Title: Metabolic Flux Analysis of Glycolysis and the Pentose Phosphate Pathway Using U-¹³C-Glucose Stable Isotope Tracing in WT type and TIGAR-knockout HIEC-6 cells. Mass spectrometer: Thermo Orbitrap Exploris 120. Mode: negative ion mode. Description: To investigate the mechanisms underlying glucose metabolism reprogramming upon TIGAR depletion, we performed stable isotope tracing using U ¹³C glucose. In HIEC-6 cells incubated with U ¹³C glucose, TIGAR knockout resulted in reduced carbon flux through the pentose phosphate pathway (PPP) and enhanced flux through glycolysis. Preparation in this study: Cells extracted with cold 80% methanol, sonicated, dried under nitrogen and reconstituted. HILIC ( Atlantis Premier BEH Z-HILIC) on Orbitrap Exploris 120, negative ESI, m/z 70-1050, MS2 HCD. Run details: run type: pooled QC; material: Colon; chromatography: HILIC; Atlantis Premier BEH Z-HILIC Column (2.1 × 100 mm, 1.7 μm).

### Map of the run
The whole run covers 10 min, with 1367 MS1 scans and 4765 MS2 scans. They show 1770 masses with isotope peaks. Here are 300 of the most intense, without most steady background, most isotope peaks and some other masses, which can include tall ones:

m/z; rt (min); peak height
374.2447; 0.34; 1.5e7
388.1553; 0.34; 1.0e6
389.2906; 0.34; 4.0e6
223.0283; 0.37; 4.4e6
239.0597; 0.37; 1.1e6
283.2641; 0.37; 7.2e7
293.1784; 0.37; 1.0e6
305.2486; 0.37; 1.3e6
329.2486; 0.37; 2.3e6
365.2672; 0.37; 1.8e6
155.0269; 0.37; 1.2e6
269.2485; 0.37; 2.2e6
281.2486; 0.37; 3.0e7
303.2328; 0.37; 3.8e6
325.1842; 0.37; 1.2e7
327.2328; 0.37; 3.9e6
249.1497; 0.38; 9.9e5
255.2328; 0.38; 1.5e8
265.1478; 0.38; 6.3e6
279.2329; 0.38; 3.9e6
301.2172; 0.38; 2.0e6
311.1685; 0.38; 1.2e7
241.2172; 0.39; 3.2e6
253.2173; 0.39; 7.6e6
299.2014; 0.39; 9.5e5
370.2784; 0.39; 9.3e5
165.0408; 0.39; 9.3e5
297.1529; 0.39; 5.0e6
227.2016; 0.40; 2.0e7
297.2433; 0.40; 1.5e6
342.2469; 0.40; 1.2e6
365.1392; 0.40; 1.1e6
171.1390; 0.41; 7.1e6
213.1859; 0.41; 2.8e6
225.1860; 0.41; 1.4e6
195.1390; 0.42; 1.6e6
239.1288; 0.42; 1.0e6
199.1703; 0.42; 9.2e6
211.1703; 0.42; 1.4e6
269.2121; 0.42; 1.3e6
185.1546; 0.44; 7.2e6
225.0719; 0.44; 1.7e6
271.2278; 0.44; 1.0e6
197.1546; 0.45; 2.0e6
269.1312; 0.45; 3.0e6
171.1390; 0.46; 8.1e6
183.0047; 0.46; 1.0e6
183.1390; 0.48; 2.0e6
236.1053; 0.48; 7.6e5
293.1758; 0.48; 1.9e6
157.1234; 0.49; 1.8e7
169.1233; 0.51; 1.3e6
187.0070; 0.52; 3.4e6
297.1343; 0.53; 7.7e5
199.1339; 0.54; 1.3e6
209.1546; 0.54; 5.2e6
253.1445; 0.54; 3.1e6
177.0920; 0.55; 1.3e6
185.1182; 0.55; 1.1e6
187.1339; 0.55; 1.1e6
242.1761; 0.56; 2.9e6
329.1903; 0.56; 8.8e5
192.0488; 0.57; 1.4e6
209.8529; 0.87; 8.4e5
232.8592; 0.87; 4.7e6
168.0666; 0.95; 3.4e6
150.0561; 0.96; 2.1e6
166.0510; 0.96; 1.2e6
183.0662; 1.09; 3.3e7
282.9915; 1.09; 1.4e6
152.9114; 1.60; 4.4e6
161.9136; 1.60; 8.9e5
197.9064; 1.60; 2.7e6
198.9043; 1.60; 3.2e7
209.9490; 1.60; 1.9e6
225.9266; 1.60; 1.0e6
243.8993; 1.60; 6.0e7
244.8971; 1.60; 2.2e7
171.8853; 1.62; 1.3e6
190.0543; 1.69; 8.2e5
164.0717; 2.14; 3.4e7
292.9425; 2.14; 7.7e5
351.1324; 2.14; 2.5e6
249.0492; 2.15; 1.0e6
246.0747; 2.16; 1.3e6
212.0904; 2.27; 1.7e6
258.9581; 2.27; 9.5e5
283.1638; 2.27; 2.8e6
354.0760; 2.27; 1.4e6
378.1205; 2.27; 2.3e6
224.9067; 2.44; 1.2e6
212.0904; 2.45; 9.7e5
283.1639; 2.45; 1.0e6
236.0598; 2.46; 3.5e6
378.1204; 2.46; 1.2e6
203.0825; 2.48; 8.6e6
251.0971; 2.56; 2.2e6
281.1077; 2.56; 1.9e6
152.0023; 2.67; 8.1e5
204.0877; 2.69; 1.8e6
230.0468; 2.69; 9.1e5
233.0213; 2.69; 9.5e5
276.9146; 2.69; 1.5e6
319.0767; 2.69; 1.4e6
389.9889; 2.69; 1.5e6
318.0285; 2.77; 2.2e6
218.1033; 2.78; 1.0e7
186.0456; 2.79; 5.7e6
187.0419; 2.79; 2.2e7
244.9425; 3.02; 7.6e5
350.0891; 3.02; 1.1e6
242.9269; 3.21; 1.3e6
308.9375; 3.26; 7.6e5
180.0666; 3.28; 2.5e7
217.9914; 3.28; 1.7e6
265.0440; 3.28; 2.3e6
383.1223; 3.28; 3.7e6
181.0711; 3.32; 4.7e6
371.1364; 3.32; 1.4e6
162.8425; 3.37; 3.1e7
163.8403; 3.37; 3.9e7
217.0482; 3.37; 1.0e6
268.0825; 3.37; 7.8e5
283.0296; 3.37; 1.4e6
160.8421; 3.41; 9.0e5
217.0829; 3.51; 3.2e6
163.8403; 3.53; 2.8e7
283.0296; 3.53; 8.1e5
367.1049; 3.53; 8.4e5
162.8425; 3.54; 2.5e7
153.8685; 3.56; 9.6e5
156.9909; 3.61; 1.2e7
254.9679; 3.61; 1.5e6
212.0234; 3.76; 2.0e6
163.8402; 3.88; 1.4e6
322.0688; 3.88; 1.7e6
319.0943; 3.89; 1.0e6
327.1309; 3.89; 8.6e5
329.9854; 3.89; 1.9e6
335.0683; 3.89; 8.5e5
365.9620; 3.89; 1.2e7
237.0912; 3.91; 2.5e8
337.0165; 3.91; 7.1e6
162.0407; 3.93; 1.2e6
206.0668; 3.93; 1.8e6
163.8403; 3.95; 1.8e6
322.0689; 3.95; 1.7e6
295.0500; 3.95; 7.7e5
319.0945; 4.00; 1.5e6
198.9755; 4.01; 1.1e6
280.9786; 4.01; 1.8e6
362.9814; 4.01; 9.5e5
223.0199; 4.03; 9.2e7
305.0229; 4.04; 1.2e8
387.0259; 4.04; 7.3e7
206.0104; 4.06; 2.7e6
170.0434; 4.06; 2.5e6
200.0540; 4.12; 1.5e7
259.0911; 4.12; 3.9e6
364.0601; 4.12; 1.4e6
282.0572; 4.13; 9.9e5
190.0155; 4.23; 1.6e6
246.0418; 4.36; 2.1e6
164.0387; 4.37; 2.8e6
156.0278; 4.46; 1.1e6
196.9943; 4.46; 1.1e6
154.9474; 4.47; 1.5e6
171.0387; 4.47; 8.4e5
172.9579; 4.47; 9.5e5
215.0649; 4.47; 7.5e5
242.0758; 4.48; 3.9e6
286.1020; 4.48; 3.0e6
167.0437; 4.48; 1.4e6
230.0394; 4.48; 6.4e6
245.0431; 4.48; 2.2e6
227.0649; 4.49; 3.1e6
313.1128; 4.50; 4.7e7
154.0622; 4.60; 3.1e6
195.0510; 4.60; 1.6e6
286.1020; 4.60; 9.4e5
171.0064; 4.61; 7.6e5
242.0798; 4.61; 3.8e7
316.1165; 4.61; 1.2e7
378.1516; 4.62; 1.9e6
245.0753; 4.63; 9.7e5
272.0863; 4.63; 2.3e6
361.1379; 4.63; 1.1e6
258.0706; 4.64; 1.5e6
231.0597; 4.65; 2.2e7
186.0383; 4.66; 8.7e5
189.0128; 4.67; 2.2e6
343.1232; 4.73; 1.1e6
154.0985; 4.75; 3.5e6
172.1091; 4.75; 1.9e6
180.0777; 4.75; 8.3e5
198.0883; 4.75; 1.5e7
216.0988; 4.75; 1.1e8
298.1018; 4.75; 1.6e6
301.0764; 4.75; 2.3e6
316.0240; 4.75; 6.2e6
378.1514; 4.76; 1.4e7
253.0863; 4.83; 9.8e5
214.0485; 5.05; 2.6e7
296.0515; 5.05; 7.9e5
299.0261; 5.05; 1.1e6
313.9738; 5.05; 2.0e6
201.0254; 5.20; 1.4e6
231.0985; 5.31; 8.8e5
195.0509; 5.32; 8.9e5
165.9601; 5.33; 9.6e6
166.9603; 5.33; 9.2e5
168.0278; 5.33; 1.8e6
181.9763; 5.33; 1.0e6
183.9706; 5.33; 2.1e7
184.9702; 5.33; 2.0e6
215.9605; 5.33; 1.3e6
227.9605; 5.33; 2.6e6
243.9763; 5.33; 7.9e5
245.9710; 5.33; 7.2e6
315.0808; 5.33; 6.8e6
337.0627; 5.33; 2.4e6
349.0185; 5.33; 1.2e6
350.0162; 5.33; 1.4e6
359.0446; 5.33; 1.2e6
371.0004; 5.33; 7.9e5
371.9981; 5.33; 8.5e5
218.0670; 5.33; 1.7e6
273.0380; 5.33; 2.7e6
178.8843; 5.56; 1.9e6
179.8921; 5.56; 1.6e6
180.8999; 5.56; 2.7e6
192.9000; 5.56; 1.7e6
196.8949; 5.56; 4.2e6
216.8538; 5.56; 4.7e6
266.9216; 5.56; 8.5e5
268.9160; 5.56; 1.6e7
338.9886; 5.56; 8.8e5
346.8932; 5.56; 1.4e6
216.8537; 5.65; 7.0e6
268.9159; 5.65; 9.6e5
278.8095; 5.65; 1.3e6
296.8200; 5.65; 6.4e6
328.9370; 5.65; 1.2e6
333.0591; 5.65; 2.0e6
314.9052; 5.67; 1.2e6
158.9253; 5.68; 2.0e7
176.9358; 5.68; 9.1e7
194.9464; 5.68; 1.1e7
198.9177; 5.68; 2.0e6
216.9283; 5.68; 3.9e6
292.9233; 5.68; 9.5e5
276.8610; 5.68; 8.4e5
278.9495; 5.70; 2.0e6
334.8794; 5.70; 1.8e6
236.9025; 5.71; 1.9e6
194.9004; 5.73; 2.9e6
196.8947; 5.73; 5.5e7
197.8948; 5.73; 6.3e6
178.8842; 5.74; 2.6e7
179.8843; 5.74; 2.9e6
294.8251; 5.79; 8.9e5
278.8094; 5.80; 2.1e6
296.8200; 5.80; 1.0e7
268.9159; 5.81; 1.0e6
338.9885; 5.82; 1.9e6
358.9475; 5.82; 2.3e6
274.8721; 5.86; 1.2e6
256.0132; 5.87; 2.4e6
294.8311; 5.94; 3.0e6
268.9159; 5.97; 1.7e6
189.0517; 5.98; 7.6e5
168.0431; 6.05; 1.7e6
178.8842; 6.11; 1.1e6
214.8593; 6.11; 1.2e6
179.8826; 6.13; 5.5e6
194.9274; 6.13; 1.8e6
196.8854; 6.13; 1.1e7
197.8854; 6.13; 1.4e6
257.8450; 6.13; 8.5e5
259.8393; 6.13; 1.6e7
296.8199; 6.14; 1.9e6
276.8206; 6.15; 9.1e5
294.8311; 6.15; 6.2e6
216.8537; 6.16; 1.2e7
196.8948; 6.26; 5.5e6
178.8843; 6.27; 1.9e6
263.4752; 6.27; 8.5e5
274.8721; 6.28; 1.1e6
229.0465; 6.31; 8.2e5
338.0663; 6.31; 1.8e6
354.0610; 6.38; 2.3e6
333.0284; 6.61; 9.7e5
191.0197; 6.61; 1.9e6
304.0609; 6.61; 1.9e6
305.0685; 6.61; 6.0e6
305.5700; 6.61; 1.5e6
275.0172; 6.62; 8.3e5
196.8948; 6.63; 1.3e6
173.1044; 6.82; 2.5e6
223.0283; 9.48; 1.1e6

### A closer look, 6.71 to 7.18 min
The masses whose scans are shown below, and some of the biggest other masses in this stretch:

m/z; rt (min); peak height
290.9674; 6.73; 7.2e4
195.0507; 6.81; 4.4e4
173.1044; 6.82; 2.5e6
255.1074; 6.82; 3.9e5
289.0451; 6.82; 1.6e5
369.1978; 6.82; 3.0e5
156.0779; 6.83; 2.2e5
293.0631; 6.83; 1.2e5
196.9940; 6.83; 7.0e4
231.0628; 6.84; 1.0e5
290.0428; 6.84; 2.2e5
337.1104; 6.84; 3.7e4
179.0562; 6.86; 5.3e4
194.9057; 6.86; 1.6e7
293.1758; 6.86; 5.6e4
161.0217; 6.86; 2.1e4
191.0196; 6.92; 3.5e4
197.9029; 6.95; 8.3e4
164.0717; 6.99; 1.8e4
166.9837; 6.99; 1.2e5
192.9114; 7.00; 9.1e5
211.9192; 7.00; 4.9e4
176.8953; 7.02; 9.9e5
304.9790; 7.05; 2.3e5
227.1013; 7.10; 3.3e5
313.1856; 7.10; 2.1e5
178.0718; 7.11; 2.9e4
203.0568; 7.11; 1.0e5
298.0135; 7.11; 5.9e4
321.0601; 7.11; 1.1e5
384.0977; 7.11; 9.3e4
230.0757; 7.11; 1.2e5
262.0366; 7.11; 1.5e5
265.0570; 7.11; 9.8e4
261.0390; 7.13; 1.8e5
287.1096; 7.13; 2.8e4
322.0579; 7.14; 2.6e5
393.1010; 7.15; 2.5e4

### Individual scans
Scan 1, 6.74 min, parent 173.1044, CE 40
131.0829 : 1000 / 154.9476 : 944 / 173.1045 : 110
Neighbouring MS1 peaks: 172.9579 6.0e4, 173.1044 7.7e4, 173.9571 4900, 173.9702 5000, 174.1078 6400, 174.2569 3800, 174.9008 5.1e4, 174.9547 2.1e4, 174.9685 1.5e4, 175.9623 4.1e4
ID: [M-H]- of C6H14N4O2, probably Arginine, NC(N)=NCCCC(N)C(=O)O. Likely class: Carboxylic acids and derivatives.
Fragment ions: 173.1045: precursor | 131.0829: C5H11N2O2-
Ranked candidates for C6H14N4O2 [M-H]-: Arginine, NC(N)=NCCCC(N)C(=O)O, p=0.79 | none of these, p=0.21

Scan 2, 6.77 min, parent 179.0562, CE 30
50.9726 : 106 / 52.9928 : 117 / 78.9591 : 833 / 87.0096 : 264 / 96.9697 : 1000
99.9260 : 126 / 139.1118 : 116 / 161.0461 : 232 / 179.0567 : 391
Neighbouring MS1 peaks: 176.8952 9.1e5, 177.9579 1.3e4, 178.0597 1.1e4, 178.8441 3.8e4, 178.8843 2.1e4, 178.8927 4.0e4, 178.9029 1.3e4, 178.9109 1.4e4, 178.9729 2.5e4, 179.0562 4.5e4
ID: Tentative composition C6H11O6-. The spectrum may be mixed.

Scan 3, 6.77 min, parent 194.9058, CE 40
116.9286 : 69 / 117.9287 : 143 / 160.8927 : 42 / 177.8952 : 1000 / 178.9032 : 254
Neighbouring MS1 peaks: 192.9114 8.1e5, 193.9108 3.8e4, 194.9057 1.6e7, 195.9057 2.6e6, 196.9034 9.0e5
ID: Reads as inorganic or metal-containing ion.

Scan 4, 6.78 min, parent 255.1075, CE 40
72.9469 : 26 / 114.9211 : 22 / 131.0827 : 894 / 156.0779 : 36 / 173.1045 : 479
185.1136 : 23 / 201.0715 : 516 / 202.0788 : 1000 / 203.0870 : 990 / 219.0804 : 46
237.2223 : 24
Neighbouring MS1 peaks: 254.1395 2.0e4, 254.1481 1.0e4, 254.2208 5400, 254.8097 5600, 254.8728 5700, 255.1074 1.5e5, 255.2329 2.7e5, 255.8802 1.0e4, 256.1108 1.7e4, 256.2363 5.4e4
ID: Elutes with scan 1, and together they fit one molecule, C6H14N4O2, as [M-H]- there and [M-H+CH3COONa]- here. From this scan alone: Unassigned. The spectrum may be mixed.

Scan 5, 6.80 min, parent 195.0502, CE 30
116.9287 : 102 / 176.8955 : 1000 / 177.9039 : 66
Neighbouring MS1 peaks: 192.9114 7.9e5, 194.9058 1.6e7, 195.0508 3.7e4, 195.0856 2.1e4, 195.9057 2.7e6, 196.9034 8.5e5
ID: Tentative composition C6H11O7-. The spectrum may be mixed.

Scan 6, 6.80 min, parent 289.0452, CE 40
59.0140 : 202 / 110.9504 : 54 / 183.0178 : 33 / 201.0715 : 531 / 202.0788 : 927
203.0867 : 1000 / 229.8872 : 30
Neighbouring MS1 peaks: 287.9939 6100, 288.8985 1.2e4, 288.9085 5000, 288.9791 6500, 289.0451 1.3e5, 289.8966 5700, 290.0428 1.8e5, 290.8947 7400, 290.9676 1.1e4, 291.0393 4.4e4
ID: Formula candidates: C16H14ClOS- 0.50.

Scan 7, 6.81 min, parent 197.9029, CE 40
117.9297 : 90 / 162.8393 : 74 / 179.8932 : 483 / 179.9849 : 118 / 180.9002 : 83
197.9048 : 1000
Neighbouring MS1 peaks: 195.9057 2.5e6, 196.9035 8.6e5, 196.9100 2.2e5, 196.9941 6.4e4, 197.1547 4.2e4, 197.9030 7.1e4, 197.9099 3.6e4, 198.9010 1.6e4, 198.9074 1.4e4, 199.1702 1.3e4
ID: Reads as inorganic or metal-containing ion.

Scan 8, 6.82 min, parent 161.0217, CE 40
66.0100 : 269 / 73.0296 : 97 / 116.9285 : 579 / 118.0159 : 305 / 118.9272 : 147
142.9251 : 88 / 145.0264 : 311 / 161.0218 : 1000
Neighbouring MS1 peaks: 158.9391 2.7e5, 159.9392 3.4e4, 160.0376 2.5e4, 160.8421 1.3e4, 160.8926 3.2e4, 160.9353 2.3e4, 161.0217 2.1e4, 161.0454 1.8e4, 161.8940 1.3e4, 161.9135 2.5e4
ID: Precursor loses HNCO to 118.0159. The spectrum may be mixed.

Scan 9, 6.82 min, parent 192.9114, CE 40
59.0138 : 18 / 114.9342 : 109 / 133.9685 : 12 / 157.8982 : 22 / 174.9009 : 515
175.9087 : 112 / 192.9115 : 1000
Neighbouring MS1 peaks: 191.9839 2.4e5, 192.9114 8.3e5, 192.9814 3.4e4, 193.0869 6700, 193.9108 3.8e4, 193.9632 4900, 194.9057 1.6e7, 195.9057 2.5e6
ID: Reads as inorganic or metal-containing ion.

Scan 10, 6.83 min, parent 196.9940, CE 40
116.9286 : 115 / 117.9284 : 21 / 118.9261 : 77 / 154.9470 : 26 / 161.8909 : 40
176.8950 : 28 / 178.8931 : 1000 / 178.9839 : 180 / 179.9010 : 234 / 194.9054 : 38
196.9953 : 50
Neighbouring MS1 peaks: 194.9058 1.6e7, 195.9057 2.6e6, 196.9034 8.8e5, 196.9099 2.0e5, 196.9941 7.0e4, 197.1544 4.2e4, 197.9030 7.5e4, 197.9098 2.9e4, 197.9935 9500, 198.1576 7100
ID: Reads as inorganic or metal-containing ion. The spectrum may be mixed.

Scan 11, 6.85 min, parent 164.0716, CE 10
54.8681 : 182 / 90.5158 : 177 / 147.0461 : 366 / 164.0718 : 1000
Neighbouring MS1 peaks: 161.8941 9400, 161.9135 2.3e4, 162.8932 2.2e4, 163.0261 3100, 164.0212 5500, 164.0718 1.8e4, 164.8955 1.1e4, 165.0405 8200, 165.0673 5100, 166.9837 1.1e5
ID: C9H10NO2-; most likely C9H11NO2 as [M-H]-. No structure assigned. This scan alone may not settle the call.
Fragment ions: 164.0718: precursor | 147.0461: C9H7O2-

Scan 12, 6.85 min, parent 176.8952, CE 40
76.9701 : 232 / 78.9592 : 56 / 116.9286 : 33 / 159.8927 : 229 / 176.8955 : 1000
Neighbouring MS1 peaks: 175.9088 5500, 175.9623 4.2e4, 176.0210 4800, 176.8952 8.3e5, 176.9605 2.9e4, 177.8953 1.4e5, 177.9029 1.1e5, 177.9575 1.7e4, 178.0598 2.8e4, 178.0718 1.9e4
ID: Reads as inorganic or metal-containing ion. This scan alone may not settle the call.

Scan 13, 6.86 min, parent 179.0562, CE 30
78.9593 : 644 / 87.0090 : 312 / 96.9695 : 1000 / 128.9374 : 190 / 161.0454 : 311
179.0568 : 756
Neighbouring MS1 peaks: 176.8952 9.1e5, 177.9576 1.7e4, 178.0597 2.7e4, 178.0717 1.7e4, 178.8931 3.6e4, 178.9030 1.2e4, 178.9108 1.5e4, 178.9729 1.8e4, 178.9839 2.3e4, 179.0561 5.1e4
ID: Tentative composition C6H11O6-. The spectrum may be mixed.

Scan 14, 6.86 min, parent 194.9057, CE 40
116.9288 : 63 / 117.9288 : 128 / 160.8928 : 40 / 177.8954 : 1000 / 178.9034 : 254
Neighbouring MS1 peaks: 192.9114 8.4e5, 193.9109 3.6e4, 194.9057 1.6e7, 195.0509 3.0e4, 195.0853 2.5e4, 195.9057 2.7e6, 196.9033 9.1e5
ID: Reads as inorganic or metal-containing ion.

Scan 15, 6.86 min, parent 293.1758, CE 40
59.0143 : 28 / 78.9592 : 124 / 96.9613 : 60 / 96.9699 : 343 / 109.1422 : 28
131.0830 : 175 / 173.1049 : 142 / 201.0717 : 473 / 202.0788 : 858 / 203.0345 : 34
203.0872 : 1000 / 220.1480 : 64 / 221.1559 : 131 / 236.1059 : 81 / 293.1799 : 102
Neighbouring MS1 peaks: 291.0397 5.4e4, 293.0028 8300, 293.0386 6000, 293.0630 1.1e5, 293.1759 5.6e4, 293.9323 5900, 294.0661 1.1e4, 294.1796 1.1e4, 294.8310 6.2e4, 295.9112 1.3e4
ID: Tentative composition C17H25O4-. Some main peaks are unassigned, so the spectrum may be mixed. The spectrum may be mixed.

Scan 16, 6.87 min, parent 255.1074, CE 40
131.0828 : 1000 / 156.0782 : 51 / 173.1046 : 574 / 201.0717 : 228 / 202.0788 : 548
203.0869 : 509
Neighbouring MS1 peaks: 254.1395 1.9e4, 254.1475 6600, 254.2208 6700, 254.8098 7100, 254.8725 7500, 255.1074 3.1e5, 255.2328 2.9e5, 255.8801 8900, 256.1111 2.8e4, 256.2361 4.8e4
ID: Appears at about the same time as scan 1, and together they fit one molecule, C6H14N4O2, as [M-H]- there and [M-H+CH3COONa]- here. Without that clue: No annotation. The spectrum may be mixed.

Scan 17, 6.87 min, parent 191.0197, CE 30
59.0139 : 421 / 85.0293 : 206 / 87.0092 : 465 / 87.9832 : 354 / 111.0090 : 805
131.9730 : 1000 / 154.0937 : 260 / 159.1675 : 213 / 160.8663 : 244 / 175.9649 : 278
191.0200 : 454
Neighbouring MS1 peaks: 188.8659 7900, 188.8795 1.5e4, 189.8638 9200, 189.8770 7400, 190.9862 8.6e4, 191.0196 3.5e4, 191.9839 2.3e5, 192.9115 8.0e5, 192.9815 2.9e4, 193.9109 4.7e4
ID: The ion is C6H7O7-. The spectrum may be mixed.

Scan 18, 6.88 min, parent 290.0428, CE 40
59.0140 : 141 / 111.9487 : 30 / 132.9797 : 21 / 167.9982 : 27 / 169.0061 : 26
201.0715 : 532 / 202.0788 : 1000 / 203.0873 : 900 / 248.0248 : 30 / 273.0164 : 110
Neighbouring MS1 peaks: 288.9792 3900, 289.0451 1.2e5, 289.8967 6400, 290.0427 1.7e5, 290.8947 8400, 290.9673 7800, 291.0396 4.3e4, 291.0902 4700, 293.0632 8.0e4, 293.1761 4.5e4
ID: Precursor loses NH3 to 273.0164.

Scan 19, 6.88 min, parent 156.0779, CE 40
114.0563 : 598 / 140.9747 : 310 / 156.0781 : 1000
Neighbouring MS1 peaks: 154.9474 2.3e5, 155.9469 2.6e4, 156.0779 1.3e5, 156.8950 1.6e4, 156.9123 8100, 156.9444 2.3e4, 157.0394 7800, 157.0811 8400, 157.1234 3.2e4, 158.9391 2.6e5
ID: C6H10N3O2-; most likely C6H11N3O2 as [M-H]-. No structure assigned. This scan alone may not settle the call.
Fragment ions: 156.0781: precursor | 114.0563: C5H8NO2-

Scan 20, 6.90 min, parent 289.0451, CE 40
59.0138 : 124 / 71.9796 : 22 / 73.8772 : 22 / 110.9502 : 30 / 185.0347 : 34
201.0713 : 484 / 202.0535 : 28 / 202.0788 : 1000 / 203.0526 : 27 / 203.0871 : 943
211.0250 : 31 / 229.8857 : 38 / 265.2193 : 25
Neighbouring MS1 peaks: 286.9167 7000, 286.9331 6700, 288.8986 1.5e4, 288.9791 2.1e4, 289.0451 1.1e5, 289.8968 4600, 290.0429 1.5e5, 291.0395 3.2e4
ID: Formula candidates: C16H14ClOS- 0.54. Top candidate: [M-H]- of C16H15ClOS.

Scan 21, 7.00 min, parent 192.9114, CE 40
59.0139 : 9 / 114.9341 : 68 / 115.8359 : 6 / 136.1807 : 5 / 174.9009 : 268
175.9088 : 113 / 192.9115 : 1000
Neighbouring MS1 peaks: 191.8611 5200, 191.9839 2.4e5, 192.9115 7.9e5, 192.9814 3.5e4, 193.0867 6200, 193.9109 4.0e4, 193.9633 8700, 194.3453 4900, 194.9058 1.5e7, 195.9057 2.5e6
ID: Reads as inorganic or metal-containing ion.

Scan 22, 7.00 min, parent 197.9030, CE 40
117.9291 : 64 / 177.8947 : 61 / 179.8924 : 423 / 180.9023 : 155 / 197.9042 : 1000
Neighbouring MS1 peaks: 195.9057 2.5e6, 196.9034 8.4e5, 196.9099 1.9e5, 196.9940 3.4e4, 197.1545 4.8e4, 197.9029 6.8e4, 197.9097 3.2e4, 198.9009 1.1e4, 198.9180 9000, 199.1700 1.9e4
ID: Reads as inorganic or metal-containing ion.

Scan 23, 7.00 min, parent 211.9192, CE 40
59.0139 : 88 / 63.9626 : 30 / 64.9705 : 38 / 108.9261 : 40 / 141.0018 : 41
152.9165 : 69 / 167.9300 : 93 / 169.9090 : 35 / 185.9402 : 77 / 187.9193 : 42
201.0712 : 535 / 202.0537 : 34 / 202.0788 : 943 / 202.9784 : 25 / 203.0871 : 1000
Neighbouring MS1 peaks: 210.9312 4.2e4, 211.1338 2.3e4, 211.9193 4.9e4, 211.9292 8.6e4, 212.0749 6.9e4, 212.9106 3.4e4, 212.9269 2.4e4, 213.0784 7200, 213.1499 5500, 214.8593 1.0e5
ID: Reads as inorganic or metal-containing ion. The spectrum may be mixed.

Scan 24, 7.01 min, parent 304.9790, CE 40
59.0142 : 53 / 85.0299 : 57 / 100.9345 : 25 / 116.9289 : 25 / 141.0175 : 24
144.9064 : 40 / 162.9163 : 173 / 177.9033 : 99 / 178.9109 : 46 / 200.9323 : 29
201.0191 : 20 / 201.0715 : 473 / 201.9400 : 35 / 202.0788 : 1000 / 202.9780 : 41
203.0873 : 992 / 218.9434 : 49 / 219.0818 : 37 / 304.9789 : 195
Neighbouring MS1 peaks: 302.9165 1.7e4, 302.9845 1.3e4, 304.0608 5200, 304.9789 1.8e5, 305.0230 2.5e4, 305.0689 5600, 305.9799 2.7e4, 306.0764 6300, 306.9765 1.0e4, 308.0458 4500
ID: Not annotated.

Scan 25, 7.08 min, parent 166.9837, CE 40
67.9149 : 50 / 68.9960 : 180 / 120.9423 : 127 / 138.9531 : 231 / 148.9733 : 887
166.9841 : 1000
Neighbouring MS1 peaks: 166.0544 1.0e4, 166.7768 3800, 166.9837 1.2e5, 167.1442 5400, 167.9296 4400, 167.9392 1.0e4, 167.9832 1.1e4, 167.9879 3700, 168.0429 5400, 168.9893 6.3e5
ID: Reads as inorganic or metal-containing ion.

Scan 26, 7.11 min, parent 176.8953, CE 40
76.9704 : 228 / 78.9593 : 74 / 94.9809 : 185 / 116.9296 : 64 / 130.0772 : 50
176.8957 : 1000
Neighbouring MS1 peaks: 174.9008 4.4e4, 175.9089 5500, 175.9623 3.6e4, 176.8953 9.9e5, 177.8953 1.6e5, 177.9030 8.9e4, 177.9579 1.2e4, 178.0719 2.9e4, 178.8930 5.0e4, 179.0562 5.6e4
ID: Reads as inorganic or metal-containing ion.

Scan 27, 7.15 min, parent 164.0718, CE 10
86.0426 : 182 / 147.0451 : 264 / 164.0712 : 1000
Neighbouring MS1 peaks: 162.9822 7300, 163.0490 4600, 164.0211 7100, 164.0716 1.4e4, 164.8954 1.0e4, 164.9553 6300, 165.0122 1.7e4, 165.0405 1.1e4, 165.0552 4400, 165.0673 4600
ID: C9H10NO2-; most likely C9H11NO2 as [M-H]-. No structure assigned. This scan alone may not settle the call.
Fragment ions: 164.0712: precursor | 147.0451: C9H7O2-

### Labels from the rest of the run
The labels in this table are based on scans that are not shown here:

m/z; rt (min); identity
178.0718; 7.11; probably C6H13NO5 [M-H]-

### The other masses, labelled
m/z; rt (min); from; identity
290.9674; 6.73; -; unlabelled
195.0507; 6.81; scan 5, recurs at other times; tentatively C6H11O7- (the spectrum may be mixed) (perhaps background, or a peak's tail)
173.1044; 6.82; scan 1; likely Arginine, C6H14N4O2 [M-H]-
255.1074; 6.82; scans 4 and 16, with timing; probably [M-H+CH3COONa]- of the molecule that gives 173.1044 (likely Arginine)
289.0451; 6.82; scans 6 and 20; unlabelled
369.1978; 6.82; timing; probably [2M+Na-2H]- of the molecule that gives 173.1044 (likely Arginine)
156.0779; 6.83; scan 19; probably C6H11N3O2 [M-H]-
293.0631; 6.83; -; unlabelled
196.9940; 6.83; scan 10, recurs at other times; probably an inorganic or metal-containing ion (perhaps background, or a peak's tail)
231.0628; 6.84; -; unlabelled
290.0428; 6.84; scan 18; unlabelled
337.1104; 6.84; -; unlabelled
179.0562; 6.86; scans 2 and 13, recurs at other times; tentatively C6H11O6- (the spectrum may be mixed) (perhaps background, or a peak's tail)
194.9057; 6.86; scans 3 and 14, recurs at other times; probably an inorganic or metal-containing ion (perhaps background, or a peak's tail)
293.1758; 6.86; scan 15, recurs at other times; tentatively C17H25O4- (the spectrum may be mixed) (perhaps background, or a peak's tail)
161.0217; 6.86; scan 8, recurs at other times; unlabelled (perhaps background, or a peak's tail)
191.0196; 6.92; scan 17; probably C6H7O7- (the spectrum may be mixed)
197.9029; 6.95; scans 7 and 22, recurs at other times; probably an inorganic or metal-containing ion (perhaps background, or a peak's tail)
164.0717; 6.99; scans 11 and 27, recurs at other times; probably C9H11NO2 [M-H]- (perhaps background, or a peak's tail)
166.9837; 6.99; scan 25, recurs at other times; probably an inorganic or metal-containing ion (perhaps background, or a peak's tail)
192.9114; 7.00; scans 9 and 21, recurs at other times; probably an inorganic or metal-containing ion (perhaps background, or a peak's tail)
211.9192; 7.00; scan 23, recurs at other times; probably an inorganic or metal-containing ion (perhaps background, or a peak's tail)
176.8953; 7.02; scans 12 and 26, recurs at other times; probably an inorganic or metal-containing ion (perhaps background, or a peak's tail)
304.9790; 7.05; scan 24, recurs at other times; unlabelled (perhaps background, or a peak's tail)
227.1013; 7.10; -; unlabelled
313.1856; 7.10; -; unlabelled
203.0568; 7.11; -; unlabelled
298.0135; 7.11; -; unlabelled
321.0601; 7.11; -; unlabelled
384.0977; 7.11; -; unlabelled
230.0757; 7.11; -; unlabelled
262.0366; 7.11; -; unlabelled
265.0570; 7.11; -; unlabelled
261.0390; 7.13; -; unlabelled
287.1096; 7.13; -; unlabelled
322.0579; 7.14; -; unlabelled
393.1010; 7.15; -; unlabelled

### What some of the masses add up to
- At 6.82 min, 3 masses probably come from one molecule, likely Arginine (C6H14N4O2): 173.1044 [M-H]-, 255.1074 [M-H+CH3COONa]- and 369.1978 [2M+Na-2H]-.